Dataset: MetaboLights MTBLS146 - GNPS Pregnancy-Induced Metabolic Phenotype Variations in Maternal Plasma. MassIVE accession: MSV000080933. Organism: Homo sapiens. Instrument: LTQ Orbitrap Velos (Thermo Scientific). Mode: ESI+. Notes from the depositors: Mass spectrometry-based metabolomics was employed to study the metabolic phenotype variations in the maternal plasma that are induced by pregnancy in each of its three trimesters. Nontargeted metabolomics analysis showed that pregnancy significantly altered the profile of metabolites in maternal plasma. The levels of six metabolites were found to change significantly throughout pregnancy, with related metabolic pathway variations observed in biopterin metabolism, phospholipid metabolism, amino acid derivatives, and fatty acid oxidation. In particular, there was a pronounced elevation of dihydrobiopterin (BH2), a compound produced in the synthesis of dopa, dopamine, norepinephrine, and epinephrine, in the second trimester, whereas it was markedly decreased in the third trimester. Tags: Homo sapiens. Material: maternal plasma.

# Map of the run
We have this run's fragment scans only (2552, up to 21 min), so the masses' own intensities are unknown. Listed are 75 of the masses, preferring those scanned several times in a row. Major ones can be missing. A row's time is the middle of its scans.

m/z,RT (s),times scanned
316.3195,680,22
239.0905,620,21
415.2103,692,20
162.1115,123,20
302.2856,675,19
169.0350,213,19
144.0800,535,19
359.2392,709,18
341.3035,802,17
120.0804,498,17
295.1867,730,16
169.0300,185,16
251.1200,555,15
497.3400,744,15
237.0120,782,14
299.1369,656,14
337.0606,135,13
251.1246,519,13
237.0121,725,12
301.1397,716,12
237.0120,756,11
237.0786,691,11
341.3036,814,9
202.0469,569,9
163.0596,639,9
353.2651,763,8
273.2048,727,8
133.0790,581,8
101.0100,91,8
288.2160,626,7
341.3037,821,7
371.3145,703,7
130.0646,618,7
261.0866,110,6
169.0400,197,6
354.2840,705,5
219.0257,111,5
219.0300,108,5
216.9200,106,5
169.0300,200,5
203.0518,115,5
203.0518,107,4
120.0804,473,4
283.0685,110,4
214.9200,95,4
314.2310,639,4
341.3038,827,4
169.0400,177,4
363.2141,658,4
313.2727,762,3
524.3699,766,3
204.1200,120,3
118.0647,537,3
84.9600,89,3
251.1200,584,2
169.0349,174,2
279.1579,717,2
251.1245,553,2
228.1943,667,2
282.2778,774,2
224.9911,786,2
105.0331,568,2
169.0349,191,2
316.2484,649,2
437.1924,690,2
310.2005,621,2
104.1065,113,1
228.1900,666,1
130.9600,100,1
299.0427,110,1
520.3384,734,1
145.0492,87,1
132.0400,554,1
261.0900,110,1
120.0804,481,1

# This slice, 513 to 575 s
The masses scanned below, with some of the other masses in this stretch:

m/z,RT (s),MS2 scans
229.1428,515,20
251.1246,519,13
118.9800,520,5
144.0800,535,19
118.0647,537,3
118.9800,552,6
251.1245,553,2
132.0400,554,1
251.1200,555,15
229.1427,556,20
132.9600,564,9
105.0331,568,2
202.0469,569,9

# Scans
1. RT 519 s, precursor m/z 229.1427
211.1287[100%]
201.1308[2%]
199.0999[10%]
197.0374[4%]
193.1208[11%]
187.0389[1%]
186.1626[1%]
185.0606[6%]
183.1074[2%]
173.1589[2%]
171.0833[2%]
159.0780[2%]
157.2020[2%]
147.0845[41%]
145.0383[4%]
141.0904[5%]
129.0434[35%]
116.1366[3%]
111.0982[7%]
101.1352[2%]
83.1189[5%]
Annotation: Best ion formula, uncertain: C12H21O4+. A better scan would help confirm this.

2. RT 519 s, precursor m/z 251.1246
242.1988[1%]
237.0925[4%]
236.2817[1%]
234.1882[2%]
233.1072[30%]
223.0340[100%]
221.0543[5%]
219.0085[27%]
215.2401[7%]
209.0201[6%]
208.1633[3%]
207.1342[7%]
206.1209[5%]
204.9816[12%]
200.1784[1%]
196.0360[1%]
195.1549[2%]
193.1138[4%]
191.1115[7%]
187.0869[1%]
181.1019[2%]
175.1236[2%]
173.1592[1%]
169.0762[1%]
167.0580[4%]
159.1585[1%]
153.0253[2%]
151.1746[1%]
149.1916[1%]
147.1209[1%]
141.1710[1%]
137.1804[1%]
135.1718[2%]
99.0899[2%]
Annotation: Best ion formula, uncertain: C12H20NaO4+. Another ion of the same compound would help confirm this. Much of the strong signal is not assigned to this ion.

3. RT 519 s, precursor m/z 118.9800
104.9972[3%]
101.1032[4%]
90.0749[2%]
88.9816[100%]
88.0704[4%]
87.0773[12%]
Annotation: Reads as inorganic or metal-containing ion. A better scan would help confirm this.

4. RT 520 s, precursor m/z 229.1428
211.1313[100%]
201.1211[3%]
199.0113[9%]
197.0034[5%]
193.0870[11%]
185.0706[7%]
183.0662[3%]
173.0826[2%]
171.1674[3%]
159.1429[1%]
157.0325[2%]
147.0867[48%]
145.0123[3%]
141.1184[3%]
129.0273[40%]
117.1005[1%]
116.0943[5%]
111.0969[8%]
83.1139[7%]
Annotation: Best ion formula, uncertain: C12H21O4+. A better scan would help confirm this.
Peaks: 211.1313: C12H19O3+ (loss of H2O)

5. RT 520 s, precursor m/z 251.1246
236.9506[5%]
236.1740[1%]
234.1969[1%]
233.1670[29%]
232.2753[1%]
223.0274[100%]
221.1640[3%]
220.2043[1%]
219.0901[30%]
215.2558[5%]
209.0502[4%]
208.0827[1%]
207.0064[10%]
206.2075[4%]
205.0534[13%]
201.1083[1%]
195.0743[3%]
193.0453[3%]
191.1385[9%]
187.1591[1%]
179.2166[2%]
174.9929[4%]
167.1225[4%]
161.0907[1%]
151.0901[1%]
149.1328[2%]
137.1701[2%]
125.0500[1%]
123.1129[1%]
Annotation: Best ion formula, uncertain: C12H20NaO4+. Another ion of the same compound would help confirm this. Much of the strong signal is not assigned to this ion.

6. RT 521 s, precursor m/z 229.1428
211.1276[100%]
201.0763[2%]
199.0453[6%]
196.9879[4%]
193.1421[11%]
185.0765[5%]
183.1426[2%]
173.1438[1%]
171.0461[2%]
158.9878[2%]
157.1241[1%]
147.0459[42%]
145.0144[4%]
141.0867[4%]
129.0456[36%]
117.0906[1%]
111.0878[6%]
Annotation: Best ion formula, uncertain: C12H21O4+. A better scan would help confirm this. Much of the strong signal is not assigned to this ion.

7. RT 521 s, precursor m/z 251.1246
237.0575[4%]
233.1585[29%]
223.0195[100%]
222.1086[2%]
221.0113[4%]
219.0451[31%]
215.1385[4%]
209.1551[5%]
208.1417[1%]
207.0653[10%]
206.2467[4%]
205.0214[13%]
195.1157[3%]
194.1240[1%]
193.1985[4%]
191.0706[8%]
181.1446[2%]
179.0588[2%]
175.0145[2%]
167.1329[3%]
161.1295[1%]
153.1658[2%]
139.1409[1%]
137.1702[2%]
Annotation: Ion formula C12H20NaO4+; adduct and structure open. Another ion of the same compound would help confirm this. Much of the strong signal is not assigned to this ion.

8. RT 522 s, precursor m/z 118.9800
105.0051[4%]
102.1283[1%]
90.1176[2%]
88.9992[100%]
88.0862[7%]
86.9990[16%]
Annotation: Reads as inorganic or metal-containing ion. A better scan would help confirm this.

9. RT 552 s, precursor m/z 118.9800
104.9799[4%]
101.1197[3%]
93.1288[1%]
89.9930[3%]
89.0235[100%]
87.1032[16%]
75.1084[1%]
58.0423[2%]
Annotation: Reads as inorganic or metal-containing ion. A better scan would help confirm this.

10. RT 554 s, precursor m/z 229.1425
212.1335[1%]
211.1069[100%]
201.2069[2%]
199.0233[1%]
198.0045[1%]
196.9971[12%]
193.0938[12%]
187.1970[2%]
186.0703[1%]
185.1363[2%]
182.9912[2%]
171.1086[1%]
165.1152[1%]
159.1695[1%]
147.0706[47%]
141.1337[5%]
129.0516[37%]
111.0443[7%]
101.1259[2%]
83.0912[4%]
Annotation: Ion formula C12H21O4+; adduct and structure open. A better scan would help confirm this. Much of the strong signal is not assigned to this ion.

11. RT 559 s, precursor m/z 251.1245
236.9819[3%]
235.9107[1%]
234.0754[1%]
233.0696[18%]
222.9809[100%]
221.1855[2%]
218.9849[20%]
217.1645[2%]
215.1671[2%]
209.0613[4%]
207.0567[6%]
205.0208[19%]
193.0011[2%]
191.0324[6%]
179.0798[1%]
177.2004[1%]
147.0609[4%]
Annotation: Best ion formula, uncertain: C12H20NaO4+. Another ion of the same compound would help confirm this. Much of the strong signal is not assigned to this ion.

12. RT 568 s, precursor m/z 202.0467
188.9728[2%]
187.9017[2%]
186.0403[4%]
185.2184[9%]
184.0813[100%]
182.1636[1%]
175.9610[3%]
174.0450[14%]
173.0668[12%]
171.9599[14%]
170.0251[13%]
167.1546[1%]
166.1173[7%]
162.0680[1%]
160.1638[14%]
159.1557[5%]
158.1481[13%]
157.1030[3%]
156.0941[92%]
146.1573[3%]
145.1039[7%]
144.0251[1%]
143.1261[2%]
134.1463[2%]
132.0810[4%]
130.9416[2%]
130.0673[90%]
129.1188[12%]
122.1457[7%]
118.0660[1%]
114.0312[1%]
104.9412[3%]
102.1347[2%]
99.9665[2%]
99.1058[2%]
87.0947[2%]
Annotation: Best ion formula, uncertain: C9H9NNaO3+. Another ion of the same compound would help confirm this. Much of the strong signal is not assigned to this ion.

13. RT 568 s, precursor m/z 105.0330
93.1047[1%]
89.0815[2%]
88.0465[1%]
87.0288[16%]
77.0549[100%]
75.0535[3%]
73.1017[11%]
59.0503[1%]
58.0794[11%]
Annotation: Best ion formula, uncertain: C7H5O+. A better scan would help confirm this. Much of the strong signal is not assigned to this ion.

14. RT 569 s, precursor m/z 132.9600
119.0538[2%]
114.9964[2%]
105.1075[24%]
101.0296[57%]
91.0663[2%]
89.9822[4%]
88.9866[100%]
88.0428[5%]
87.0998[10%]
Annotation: Reads as inorganic or metal-containing ion. A better scan would help confirm this.

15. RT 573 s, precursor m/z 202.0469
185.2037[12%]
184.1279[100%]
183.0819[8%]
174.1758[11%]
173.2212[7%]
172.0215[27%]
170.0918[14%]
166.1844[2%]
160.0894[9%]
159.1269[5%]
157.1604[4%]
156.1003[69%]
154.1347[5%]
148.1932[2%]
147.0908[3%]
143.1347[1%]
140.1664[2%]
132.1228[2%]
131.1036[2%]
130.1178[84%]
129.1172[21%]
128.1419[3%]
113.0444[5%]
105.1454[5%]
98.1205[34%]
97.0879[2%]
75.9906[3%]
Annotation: Ion formula C9H9NNaO3+; adduct and structure open. Another ion of the same compound would help confirm this. Much of the strong signal is not assigned to this ion.

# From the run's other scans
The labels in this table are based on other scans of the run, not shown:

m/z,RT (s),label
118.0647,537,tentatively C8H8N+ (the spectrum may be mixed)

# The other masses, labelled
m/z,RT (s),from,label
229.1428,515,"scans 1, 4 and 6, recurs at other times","tentatively C12H21O4+ (perhaps background, or a peak's tail)"
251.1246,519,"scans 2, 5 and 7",tentatively C12H20NaO4+ (the spectrum may be mixed)
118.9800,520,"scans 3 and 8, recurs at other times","probably an inorganic or metal-containing ion (perhaps background, or a peak's tail)"
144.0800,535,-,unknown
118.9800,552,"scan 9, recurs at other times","probably an inorganic or metal-containing ion (perhaps background, or a peak's tail)"
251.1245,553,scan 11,tentatively C12H20NaO4+ (the spectrum may be mixed)
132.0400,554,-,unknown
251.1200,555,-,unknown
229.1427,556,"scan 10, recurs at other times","probably C12H21O4+ (the spectrum may be mixed) (perhaps background, or a peak's tail)"
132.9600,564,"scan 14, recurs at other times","probably an inorganic or metal-containing ion (perhaps background, or a peak's tail)"
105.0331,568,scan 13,tentatively C7H5O+ (the spectrum may be mixed)
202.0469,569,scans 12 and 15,tentatively C9H9NNaO3+ (the spectrum may be mixed)